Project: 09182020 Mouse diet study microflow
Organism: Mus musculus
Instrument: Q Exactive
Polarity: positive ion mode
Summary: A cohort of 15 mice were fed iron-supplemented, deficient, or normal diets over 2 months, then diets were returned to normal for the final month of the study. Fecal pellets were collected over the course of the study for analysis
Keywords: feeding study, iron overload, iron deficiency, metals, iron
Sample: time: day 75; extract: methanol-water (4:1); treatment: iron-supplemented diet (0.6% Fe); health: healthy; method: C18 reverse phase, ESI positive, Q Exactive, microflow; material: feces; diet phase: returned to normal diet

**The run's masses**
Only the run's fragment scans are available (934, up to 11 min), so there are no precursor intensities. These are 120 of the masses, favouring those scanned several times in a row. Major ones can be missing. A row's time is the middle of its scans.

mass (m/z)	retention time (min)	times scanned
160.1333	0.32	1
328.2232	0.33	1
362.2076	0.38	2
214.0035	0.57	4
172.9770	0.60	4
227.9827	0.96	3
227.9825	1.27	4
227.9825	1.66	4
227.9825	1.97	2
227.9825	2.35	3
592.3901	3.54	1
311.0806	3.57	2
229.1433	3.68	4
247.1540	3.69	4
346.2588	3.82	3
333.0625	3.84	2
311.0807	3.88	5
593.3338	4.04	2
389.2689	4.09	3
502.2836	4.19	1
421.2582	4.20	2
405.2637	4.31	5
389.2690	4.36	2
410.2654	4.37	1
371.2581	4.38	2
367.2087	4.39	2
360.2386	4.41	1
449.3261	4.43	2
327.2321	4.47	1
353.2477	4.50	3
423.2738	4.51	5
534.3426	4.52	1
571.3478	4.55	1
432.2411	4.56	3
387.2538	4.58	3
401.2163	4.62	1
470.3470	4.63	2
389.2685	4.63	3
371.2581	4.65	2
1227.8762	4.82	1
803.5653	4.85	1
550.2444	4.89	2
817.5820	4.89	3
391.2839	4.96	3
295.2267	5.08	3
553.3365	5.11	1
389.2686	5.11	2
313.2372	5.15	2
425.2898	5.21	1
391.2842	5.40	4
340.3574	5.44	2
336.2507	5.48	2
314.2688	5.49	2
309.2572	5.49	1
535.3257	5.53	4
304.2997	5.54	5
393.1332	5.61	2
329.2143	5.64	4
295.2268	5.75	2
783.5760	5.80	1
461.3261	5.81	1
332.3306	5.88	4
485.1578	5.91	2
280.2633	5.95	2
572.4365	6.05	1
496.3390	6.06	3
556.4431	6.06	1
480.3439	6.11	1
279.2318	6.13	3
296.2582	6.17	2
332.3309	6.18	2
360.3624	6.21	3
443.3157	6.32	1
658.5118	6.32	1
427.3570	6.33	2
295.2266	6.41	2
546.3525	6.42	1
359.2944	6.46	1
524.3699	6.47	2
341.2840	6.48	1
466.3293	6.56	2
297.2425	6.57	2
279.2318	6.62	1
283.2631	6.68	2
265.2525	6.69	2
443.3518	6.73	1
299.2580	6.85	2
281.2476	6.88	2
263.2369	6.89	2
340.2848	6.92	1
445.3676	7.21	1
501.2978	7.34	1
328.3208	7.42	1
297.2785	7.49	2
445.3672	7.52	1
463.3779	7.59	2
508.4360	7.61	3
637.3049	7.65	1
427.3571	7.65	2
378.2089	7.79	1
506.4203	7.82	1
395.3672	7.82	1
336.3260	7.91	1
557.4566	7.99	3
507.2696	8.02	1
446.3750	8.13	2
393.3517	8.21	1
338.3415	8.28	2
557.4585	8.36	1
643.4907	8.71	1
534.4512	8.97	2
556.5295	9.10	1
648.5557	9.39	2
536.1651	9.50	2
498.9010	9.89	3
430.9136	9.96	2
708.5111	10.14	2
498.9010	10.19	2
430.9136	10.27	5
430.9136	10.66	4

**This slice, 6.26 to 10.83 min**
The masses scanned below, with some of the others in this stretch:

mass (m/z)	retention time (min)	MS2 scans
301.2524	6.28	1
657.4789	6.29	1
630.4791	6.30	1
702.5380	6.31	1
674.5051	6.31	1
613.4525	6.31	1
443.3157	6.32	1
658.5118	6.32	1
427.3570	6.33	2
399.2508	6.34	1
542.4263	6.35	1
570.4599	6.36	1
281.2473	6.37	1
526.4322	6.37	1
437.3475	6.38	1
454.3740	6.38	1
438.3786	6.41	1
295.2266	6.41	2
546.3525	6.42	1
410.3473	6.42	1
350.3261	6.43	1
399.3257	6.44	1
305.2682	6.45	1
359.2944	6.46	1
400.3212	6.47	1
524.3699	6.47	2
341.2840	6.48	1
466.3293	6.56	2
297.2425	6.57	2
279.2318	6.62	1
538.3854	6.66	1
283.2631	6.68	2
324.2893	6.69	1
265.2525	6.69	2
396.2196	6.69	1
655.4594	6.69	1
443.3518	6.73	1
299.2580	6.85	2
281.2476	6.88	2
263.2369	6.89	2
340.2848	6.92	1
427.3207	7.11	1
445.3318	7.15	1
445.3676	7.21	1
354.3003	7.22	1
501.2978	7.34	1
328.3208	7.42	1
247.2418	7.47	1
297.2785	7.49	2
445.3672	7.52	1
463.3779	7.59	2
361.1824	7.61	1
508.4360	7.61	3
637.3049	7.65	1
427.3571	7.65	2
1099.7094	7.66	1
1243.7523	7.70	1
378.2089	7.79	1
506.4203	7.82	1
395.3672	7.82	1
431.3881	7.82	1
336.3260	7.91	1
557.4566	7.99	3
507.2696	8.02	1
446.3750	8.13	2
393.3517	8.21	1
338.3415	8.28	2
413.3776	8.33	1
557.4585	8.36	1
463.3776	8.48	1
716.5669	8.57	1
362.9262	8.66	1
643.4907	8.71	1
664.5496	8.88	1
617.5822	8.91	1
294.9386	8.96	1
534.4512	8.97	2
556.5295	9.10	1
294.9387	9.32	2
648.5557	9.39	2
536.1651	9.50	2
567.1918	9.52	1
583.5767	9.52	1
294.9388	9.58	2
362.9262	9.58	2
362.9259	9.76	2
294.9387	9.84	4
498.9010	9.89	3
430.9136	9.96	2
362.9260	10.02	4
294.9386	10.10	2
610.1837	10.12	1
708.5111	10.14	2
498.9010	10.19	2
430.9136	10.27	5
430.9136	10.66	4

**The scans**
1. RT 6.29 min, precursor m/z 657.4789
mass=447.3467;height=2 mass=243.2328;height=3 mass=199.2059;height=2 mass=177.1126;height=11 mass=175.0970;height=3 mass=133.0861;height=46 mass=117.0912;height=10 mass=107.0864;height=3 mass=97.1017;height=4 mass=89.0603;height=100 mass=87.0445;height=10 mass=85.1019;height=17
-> [M+H]+ of C33H68O12; a weak lead is CCCCCCCCCCCOCCOCCOCCOCCOCCOCCOCCOCCOCCOCCOCCO or something close to it. Likely class: Organooxygen compounds.
Fragment ions:
  85.1019: C6H13+
  87.0445: C4H7O2+
  89.0603: C4H9O2+
  117.0912: C6H13O2+
  133.0861: C6H13O3+
  177.1126: C8H17O4+

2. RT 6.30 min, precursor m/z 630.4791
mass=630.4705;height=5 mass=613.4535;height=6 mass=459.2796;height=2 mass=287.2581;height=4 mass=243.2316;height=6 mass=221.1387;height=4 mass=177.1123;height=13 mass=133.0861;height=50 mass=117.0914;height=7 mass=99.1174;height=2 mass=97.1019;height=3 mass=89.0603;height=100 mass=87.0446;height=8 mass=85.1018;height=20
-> [M+NH4]+ of C31H64O11; a weak lead is CCCCCCCCCCCOCCOCCOCCOCCOCCOCCOCCOCCOCCOCCO or something close to it.
Fragment ions:
  85.1018: C6H13+
  87.0446: C4H7O2+
  89.0603: C4H9O2+
  117.0914: C6H13O2+
  133.0861: C6H13O3+
  177.1123: C8H17O4+
  243.2316: C15H31O2+
  613.4535: C31H65O11+

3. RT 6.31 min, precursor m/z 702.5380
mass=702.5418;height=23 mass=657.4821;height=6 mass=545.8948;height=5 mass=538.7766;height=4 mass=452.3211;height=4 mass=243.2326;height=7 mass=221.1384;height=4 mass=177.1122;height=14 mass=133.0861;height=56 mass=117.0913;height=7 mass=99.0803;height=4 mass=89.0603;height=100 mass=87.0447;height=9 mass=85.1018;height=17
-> Likely formula C35H72O12 ([M+NH4]+, ion C35H76NO12+).
Chance of each structure for C35H72O12 [M+NH4]+:
  CCCCCCCCCCCCCOCCOCCOCCOCCOCCOCCOCCOCCOCCOCCOCCO (0.47)
  CC(C)CCCCCCCCCCOCCOCCOCCOCCOCCOCCOCCOCCOCCOCCOCCO (0.04)
  none of these (0.49)
Fragment ions:
  85.1018: C6H13+
  87.0447: C4H7O2+
  89.0603: C4H9O2+
  99.0803: C6H11O+
  117.0913: C6H13O2+
  133.0861: C6H13O3+
  177.1122: C8H17O4+
  243.2326: C15H31O2+
  657.4821: C33H69O12+
  702.5418: C35H76NO12+ precursor

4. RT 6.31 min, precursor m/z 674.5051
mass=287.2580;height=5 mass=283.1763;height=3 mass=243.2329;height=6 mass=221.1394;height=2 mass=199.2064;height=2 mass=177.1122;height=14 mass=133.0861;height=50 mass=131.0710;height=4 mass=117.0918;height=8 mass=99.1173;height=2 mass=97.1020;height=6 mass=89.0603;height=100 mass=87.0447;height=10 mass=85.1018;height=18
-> Comes out with scan 1, and together they fit one molecule, C33H68O12, as [M+H]+ there and [M+NH4]+ here. [M+NH4]+ of C33H68O12; a weak lead is CCCCCCCCCCCOCCOCCOCCOCCOCCOCCOCCOCCOCCOCCOCCO or something close to it. Likely class: Organooxygen compounds.
Fragment ions:
  85.1018: C6H13+
  87.0447: C4H7O2+
  89.0603: C4H9O2+
  97.1020: C7H13+
  117.0918: C6H13O2+
  131.0710: C6H11O3+
  133.0861: C6H13O3+
  177.1122: C8H17O4+
  243.2329: C15H31O2+
  287.2580: C17H35O3+

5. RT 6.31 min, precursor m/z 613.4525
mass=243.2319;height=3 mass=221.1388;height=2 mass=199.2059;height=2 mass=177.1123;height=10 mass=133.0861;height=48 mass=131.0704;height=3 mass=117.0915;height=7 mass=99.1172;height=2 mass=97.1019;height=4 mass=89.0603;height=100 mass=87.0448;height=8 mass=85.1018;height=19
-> Appears at about the same time as scan 2, and together they fit one molecule, C31H64O11, as [M+NH4]+ there and [M+H]+ here. [M+H]+ of C31H64O11; a weak lead is CCCCCCCCCCCOCCOCCOCCOCCOCCOCCOCCOCCOCCOCCO or something close to it.
Fragment ions:
  85.1018: C6H13+
  87.0448: C4H7O2+
  89.0603: C4H9O2+
  97.1019: C7H13+
  117.0915: C6H13O2+
  133.0861: C6H13O3+
  177.1123: C8H17O4+

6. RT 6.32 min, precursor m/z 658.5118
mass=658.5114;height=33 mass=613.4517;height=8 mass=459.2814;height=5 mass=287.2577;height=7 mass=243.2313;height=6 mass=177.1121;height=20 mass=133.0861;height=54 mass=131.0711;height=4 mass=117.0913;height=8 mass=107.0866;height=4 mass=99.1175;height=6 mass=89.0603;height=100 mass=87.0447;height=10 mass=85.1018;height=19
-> Likely formula C33H68O11 ([M+NH4]+, ion C33H72NO11+). Likely class: Organooxygen compounds.
Chance of each structure for C33H68O11 [M+NH4]+:
  C13-Alcohol-10-ethoxylate, CCCCCCCCCCCCCOCCOCCOCCOCCOCCOCCOCCOCCOCCOCCO (0.22)
  CCCCCCCCCCCC(C)OCCOCCOCCOCCOCCOCCOCCOCCOCCOCCO (0.20)
  CC(C)CCCCCCCCCCOCCOCCOCCOCCOCCOCCOCCOCCOCCOCCO (0.05)
  none of these (0.53)
Fragment ions:
  85.1018: C6H13+
  87.0447: C4H7O2+
  89.0603: C4H9O2+
  99.1175: C7H15+
  117.0913: C6H13O2+
  131.0711: C6H11O3+
  133.0861: C6H13O3+
  177.1121: C8H17O4+
  287.2577: C17H35O3+
  459.2814: C20H43O11+
  613.4517: C31H65O11+
  658.5114: C33H72NO11+ precursor

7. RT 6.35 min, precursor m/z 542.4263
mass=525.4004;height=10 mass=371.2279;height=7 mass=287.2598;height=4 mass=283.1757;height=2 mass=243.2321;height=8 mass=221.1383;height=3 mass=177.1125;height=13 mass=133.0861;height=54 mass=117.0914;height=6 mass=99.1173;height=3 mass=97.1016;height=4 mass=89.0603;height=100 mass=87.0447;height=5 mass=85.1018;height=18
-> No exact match. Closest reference: Polidocanol, CCCCCCCCCCCCOCCOCCOCCOCCOCCOCCOCCOCCOCCO ([M+NH4]+ 600.4681), shifted by -58.0419 (-C3H6O). Likely C27H56O9, observed as [M+NH4]+. The scaffold is a hypothesis.
Fragment ions:
  85.1018: C6H13+
  87.0447: C4H7O2+
  89.0603: C4H9O2+
  97.1016: C7H13+
  99.1173: C7H15+
  117.0914: C6H13O2+
  133.0861: C6H13O3+
  177.1125: C8H17O4+
  221.1383: C10H21O5+
  243.2321: C15H31O2+
  283.1757: C12H27O7+
  371.2279: C16H35O9+
  525.4004: C27H57O9+

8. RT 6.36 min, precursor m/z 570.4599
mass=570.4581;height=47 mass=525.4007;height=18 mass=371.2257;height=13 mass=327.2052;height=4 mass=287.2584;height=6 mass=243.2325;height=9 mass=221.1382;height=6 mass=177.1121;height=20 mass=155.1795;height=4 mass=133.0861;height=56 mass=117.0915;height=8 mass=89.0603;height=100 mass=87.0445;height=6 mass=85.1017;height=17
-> Likely formula C29H60O9 ([M+NH4]+, ion C29H64NO9+). Likely class: Organooxygen compounds.
Chance of each structure for C29H60O9 [M+NH4]+:
  CCCCCCCCCCCC(C)OCCOCCOCCOCCOCCOCCOCCOCCO (0.26)
  CCCCCCCCCCCCCOCCOCCOCCOCCOCCOCCOCCOCCO (0.14)
  CCCCCCCCCCC(CC)OCCOCCOCCOCCOCCOCCOCCOCCO (in silico) (0.04)
  CCCCCCC(CCCCCC)OCCOCCOCCOCCOCCOCCOCCOCCO (in silico) (0.03)
  none of these (0.53)
Fragment ions:
  85.1017: C6H13+
  87.0445: C4H7O2+
  89.0603: C4H9O2+
  117.0915: C6H13O2+
  133.0861: C6H13O3+
  177.1121: C8H17O4+
  221.1382: C10H21O5+
  243.2325: C15H31O2+
  287.2584: C17H35O3+
  525.4007: C27H57O9+
  570.4581: C29H64NO9+ precursor

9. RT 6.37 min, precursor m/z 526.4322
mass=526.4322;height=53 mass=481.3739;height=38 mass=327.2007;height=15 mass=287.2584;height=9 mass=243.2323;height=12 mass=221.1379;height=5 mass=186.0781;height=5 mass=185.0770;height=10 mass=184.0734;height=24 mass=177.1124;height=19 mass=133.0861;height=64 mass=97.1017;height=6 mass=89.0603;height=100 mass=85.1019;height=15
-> Likely formula C27H56O8 ([M+NH4]+, ion C27H60NO8+).
Chance of each structure for C27H56O8 [M+NH4]+:
  CCCCCCCCCCCCCOCCOCCOCCOCCOCCOCCOCCO (0.19)
  CCCCCCCCCCCC(C)OCCOCCOCCOCCOCCOCCOCCO (in silico) (0.10)
  none of these (0.71)
Fragment ions:
  85.1019: C6H13+
  97.1017: C7H13+
  243.2323: C15H31O2+
  287.2584: C17H35O3+
  481.3739: C25H53O8+
  526.4322: C27H60NO8+ precursor

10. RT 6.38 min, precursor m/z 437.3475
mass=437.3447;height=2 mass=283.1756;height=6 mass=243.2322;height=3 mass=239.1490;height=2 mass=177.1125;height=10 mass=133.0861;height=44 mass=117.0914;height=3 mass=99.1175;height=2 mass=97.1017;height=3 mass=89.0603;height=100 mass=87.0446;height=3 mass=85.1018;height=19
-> [M+H]+ of C23H48O7; a weak lead is CCCCCCCCCCCOCCOCCOCCOCCOCCOCCO or something close to it. Likely class: Organooxygen compounds.
Fragment ions:
  85.1018: C6H13+
  89.0603: C4H9O2+
  133.0861: C6H13O3+
  177.1125: C8H17O4+
  283.1756: C12H27O7+
  437.3447: C23H49O7+ precursor

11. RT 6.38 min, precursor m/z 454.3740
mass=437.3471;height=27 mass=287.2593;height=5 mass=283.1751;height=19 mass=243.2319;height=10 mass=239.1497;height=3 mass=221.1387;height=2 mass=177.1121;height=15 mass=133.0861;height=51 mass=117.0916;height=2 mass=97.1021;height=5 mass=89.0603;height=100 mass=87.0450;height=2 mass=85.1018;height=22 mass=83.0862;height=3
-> Elutes with scan 10, and the two masses fit one molecule, C23H48O7, as [M+H]+ there and [M+NH4]+ here. [M+NH4]+ of C23H48O7; a weak lead is CCCCCCCCCCCOCCOCCOCCOCCOCCOCCO or something close to it.
Fragment ions:
  85.1018: C6H13+
  89.0603: C4H9O2+
  97.1021: C7H13+
  133.0861: C6H13O3+
  177.1121: C8H17O4+
  243.2319: C15H31O2+
  283.1751: C12H27O7+
  437.3471: C23H49O7+

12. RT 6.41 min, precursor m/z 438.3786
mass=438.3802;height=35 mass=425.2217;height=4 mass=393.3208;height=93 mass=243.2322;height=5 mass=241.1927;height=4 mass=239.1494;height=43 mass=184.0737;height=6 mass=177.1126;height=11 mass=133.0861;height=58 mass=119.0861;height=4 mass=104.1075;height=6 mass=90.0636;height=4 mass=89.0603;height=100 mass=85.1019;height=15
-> Likely formula C23H48O6 ([M+NH4]+, ion C23H52NO6+). Likely class: Organooxygen compounds.
Chance of each structure for C23H48O6 [M+NH4]+:
  2-[2-[2-[2-(2-tridecoxyethoxy)ethoxy]ethoxy]ethoxy]ethanol, CCCCCCCCCCCCCOCCOCCOCCOCCOCCO (0.44)
  none of these (0.56)
Fragment ions:
  85.1019: C6H13+
  119.0861: C9H11+
  239.1494: C10H23O6+
  393.3208: C21H45O6+
  438.3802: C23H52NO6+ precursor

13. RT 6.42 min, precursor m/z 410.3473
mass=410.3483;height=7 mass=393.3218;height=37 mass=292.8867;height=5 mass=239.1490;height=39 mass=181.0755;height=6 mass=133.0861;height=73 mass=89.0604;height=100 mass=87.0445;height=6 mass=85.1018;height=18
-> [M+NH4]+ of C21H44O6; a weak lead is 2-[2-[2-[2-(2-undecoxyethoxy)ethoxy]ethoxy]ethoxy]ethanol, CCCCCCCCCCCOCCOCCOCCOCCOCCO or something close to it. Likely class: Organooxygen compounds.
Fragment ions:
  85.1018: C6H13+
  87.0445: C4H7O2+
  239.1490: C10H23O6+
  393.3218: C21H45O6+
  410.3483: C21H48NO6+ precursor

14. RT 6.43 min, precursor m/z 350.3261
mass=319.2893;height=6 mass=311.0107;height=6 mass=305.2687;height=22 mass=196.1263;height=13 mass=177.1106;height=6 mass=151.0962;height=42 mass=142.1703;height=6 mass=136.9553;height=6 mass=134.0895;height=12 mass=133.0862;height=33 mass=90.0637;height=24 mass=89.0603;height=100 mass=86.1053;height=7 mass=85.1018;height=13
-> Likely formula C19H40O4 ([M+NH4]+, ion C19H44NO4+). Likely class: Organooxygen compounds.
Chance of each structure for C19H40O4 [M+NH4]+:
  2-[2-(2-tridecoxyethoxy)ethoxy]ethanol, CCCCCCCCCCCCCOCCOCCOCCO (0.45)
  none of these (0.55)
Fragment ions:
  85.1018: C6H13+
  151.0962: C6H15O4+
  305.2687: C17H37O4+

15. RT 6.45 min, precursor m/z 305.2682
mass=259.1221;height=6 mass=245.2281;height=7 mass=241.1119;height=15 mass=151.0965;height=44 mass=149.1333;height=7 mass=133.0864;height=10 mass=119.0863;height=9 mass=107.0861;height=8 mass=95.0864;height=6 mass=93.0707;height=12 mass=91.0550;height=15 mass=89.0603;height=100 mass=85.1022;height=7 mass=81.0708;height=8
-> [M+H]+ of C17H36O4; a weak lead is 2-[2-(2-undecoxyethoxy)ethoxy]ethanol, CCCCCCCCCCCOCCOCCOCCO or something close to it. Likely class: Organooxygen compounds.
Fragment ions:
  81.0708: C6H9+
  85.1022: C6H13+
  91.0550: C7H7+
  93.0707: C7H9+
  95.0864: C7H11+
  107.0861: C8H11+
  119.0863: C9H11+
  149.1333: C11H17+
  151.0965: C6H15O4+

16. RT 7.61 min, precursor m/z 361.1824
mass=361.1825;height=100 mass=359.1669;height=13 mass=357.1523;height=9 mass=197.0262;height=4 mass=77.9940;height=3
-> Ion formula probably C22H22FN4+.

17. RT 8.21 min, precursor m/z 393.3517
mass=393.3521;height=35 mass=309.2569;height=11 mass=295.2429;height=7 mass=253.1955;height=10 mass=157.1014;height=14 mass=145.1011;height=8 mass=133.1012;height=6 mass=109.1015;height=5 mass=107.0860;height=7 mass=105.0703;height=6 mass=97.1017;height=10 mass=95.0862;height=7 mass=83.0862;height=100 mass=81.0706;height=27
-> Ion formula probably C29H45+.
Chance of each structure:
  7alpha-Hydroxystigmasterol, CCC(C=CC(C)C1CCC2C3C(O)C=C4CC(O)CCC4(C)C3CCC12C)C(C)C as [M+H-2H2O]+ (0.08)
  CCC(C=CC(C)C1CCC2C3C=CC4=CC=CCC4(C)C3CCC12C)C(C)C as [M+H]+ (0.05)
  CCC(C=CC(C)C1CCC2C3CC=C4CC(O)CC(O)C4(C)C3CCC12C)C(C)C as [M+H-2H2O]+ (0.05)
  none of these (0.82)
Fragment ions:
  81.0706: C6H9+
  83.0862: C6H11+
  95.0862: C7H11+
  97.1017: C7H13+
  105.0703: C8H9+
  107.0860: C8H11+
  109.1015: C8H13+
  133.1012: C10H13+
  145.1011: C11H13+
  157.1014: C12H13+
  253.1955: C19H25+
  295.2429: C22H31+
  393.3521: C29H45+ precursor

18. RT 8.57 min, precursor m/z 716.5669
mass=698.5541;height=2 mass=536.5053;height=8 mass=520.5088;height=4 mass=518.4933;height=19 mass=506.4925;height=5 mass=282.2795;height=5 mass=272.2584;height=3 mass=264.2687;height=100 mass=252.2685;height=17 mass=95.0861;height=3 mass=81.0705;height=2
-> Probably HexCer 34:1;O3, C40H77NO9, as [M+H]+.
Fragment ions:
  252.2685: C17H34N+
  264.2687: C18H34N+
  282.2795: C18H36NO+
  506.4925: C33H64NO2+
  518.4933: C34H64NO2+
  536.5053: C34H66NO3+

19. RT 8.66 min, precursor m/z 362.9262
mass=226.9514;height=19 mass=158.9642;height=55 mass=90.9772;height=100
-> Reads as salt cluster ion.

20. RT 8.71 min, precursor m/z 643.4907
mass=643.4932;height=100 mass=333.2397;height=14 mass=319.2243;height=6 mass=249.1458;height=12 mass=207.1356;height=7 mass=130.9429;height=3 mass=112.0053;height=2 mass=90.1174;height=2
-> Ranked ion formulas (unconfirmed): C38H68NaO6+ 0.19. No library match.

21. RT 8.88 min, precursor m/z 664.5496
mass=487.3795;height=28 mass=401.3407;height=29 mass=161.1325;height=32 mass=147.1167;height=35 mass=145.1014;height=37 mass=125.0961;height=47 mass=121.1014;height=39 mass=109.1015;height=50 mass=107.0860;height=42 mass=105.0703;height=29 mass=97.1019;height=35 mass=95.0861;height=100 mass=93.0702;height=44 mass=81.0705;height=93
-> Ranked ion formulas (unconfirmed): C40H74NO6+ 0.85. Top candidate: [M+NH4]+ of C40H70O6. Assuming C40H74NO6+: peaks explained: 161.1325 C12H17+, 147.1167 C11H15+, 145.1014 C11H13+, 125.0961 C8H13O+, 109.1015 C8H13+, 107.0860 C8H11+, 105.0703 C8H9+, 97.1019 C7H13+, 95.0861 C7H11+, 93.0702 C7H9+, 81.0705 C6H9+. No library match.

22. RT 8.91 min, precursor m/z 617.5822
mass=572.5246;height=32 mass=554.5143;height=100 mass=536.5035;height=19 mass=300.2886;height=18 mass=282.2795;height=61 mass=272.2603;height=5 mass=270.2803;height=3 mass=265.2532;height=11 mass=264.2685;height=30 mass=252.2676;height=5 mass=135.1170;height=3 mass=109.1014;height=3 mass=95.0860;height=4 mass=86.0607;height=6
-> Probably Cer 36:0;O4, C36H73NO5, as [M+NH4]+.
Fragment ions:
  86.0607: C4H8NO+
  95.0860: C7H11+
  264.2685: C18H34N+
  265.2532: C18H33O+
  282.2795: C18H36NO+
  536.5035: C34H66NO3+
  554.5143: C34H68NO4+
  572.5246: C34H70NO5+

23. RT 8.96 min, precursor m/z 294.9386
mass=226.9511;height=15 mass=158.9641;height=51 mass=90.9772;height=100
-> Reads as salt cluster ion.

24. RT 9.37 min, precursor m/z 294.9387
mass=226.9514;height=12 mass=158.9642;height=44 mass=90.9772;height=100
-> Reads as salt cluster ion.

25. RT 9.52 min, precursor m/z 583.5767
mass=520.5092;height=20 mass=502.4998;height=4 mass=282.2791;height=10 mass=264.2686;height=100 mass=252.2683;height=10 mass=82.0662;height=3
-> A weak lead: Cer 36:1;O2, C36H71NO3, [M+NH4]+.
Fragment ions:
  252.2683: C17H34N+
  264.2686: C18H34N+
  282.2791: C18H36NO+
  520.5092: C34H66NO2+

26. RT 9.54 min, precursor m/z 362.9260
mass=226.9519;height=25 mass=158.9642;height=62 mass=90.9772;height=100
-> Reads as salt cluster ion.

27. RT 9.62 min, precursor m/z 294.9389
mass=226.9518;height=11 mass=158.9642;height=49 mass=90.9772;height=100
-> Reads as salt cluster ion.

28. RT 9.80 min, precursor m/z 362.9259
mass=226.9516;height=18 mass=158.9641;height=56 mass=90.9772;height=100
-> Reads as salt cluster ion.

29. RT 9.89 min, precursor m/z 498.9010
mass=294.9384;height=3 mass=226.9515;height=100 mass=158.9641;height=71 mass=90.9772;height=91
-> Reads as salt cluster ion.

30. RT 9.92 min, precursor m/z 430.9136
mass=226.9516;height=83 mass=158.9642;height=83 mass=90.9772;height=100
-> Reads as salt cluster ion.

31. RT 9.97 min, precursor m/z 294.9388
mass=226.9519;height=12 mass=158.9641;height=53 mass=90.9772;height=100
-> Reads as salt cluster ion.

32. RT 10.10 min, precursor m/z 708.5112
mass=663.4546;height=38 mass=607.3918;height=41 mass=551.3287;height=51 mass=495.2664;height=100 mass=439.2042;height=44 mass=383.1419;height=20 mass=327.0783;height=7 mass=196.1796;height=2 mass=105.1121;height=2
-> Losses from the precursor: C2H7N to 663.4546. Ranked ion formulas (unconfirmed): C44H71NO4P+ 0.16. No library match.

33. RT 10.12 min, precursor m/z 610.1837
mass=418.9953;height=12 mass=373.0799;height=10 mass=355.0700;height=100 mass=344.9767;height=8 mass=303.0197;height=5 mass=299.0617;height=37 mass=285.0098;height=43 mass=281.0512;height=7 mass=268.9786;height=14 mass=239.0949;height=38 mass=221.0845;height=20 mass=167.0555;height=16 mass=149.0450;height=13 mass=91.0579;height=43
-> Reads as siloxane background ion.

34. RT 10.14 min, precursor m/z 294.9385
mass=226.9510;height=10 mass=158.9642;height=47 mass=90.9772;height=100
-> Reads as salt cluster ion.

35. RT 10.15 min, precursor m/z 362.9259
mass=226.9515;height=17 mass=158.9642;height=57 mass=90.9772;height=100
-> Reads as salt cluster ion.

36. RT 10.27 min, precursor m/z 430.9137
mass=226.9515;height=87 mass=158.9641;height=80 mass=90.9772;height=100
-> Reads as salt cluster ion.

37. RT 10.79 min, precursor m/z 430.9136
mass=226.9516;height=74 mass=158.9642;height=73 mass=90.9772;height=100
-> Reads as salt cluster ion.

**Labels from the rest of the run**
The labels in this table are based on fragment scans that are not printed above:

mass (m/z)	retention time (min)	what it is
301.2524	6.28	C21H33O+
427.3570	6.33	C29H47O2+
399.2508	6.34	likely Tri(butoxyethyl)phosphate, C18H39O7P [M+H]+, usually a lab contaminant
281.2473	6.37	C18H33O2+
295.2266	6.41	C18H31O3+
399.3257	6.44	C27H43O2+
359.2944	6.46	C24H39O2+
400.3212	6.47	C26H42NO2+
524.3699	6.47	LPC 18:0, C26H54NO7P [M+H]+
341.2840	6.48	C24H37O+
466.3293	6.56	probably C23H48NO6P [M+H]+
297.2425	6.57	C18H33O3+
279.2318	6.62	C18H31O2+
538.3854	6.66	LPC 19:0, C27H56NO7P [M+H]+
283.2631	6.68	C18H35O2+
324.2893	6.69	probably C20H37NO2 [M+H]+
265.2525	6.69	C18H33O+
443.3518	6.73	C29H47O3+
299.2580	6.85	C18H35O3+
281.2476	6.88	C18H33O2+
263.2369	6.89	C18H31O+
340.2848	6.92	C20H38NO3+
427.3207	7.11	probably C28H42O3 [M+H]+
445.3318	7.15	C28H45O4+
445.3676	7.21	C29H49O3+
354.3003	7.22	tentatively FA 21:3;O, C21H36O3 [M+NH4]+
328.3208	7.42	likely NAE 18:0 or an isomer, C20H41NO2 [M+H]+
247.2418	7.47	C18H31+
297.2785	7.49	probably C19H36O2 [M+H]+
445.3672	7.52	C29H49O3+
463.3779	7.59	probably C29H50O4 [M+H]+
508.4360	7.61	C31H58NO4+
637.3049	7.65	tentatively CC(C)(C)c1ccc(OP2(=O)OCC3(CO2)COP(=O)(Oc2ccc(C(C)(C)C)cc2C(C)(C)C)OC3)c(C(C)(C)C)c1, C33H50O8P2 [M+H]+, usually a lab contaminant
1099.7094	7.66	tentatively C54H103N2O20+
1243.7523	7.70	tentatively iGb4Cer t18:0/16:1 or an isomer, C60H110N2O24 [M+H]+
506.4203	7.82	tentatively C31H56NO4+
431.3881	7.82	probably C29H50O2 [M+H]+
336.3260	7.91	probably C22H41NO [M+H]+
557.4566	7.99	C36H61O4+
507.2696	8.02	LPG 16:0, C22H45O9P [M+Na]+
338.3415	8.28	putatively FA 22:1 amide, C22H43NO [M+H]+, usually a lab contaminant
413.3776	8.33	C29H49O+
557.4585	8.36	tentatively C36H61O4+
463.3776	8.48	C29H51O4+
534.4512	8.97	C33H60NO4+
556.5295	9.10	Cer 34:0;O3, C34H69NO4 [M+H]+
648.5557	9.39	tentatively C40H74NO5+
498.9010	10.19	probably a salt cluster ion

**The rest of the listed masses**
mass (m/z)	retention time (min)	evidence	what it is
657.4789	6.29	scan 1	tentatively CCCCCCCCCCCOCCOCCOCCOCCOCCOCCOCCOCCOCCOCCOCCO or an isomer, C33H68O12 [M+H]+, usually a lab contaminant
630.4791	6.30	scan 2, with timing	probably [M+NH4]+ of the molecule that gives 613.4525 (tentatively CCCCCCCCCCCOCCOCCOCCOCCOCCOCCOCCOCCOCCOCCO or an isomer), usually a lab contaminant
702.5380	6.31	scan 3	probably C35H72O12 [M+NH4]+
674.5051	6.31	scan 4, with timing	probably [M+NH4]+ of the molecule that gives 657.4789 (C33H68O12), usually a lab contaminant
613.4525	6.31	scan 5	tentatively CCCCCCCCCCCOCCOCCOCCOCCOCCOCCOCCOCCOCCOCCO or an isomer, C31H64O11 [M+H]+, usually a lab contaminant
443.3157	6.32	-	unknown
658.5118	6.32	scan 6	probably C33H68O11 [M+NH4]+
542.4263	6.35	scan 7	probably C27H56O9 [M+NH4]+, in a PEG-type series, so probably a contaminant
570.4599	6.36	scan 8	probably C29H60O9 [M+NH4]+
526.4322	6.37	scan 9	probably C27H56O8 [M+NH4]+
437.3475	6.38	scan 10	tentatively CCCCCCCCCCCOCCOCCOCCOCCOCCOCCO or an isomer, C23H48O7 [M+H]+, usually a lab contaminant
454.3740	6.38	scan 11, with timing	probably [M+NH4]+ of the molecule that gives 437.3475 (tentatively CCCCCCCCCCCOCCOCCOCCOCCOCCOCCO or an isomer), usually a lab contaminant
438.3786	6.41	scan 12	probably C23H48O6 [M+NH4]+
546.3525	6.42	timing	probably [M+Na]+ of the molecule that gives 524.3699 (LPC 18:0)
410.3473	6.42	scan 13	tentatively 2-[2-[2-[2-(2-undecoxyethoxy)ethoxy]ethoxy]ethoxy]ethanol or an isomer, C21H44O6 [M+NH4]+, usually a lab contaminant
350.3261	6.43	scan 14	probably C19H40O4 [M+NH4]+
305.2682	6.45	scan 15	tentatively 2-[2-(2-undecoxyethoxy)ethoxy]ethanol or an isomer, C17H36O4 [M+H]+, usually a lab contaminant
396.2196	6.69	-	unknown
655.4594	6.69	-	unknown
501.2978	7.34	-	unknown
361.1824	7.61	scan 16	tentatively C22H22FN4+
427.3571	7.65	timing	probably [M+H-2H2O]+ of the molecule that gives 463.3779 (C29H50O4)
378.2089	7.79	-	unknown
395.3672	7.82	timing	probably [M+H-2H2O]+ of the molecule that gives 431.3881 (C29H50O2)
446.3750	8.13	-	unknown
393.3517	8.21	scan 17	tentatively C29H45+
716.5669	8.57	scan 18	likely HexCer 34:1;O3, C40H77NO9 [M+H]+
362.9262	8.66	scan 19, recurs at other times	probably a salt cluster ion (perhaps background, or a peak's tail)
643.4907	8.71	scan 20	unknown
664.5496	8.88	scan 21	unknown
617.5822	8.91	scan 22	likely Cer 36:0;O4, C36H73NO5 [M+NH4]+
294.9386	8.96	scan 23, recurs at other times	probably a salt cluster ion (perhaps background, or a peak's tail)
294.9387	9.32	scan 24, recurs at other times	probably a salt cluster ion (perhaps background, or a peak's tail)
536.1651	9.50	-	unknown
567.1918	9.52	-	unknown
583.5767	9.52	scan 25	tentatively Cer 36:1;O2, C36H71NO3 [M+NH4]+
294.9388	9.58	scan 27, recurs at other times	probably a salt cluster ion (perhaps background, or a peak's tail)
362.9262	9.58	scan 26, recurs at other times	probably a salt cluster ion (perhaps background, or a peak's tail)
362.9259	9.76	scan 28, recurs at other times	probably a salt cluster ion (perhaps background, or a peak's tail)
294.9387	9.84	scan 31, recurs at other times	probably a salt cluster ion (perhaps background, or a peak's tail)
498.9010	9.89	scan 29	probably a salt cluster ion
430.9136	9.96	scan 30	probably a salt cluster ion
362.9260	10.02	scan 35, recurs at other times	probably a salt cluster ion (perhaps background, or a peak's tail)
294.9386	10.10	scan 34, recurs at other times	probably a salt cluster ion (perhaps background, or a peak's tail)
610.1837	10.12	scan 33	probably a siloxane background ion
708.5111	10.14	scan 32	unknown
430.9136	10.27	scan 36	probably a salt cluster ion
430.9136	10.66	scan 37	probably a salt cluster ion

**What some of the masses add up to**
- At 6.29 min, 2 masses probably come from one molecule, tentatively CCCCCCCCCCCOCCOCCOCCOCCOCCOCCOCCOCCOCCOCCOCCO or an isomer (C33H68O12), usually a lab contaminant: 657.4789 [M+H]+ and 674.5051 [M+NH4]+.
- At 6.31 min, 2 masses probably come from one molecule, tentatively CCCCCCCCCCCOCCOCCOCCOCCOCCOCCOCCOCCOCCOCCO or an isomer (C31H64O11), usually a lab contaminant: 613.4525 [M+H]+ and 630.4791 [M+NH4]+.
- At 6.38 min, 2 masses probably come from one molecule, tentatively CCCCCCCCCCCOCCOCCOCCOCCOCCOCCO or an isomer (C23H48O7), usually a lab contaminant: 437.3475 [M+H]+ and 454.3740 [M+NH4]+.
- At 6.47 min, 2 masses probably come from one molecule, LPC 18:0 (C26H54NO7P): 524.3699 [M+H]+ and 546.3525 [M+Na]+.
- At 7.59 min, 2 masses probably come from one molecule, C29H50O4: 463.3779 [M+H]+ and 427.3571 [M+H-2H2O]+.
- At 7.82 min, 2 masses probably come from one molecule, C29H50O2: 431.3881 [M+H]+ and 395.3672 [M+H-2H2O]+.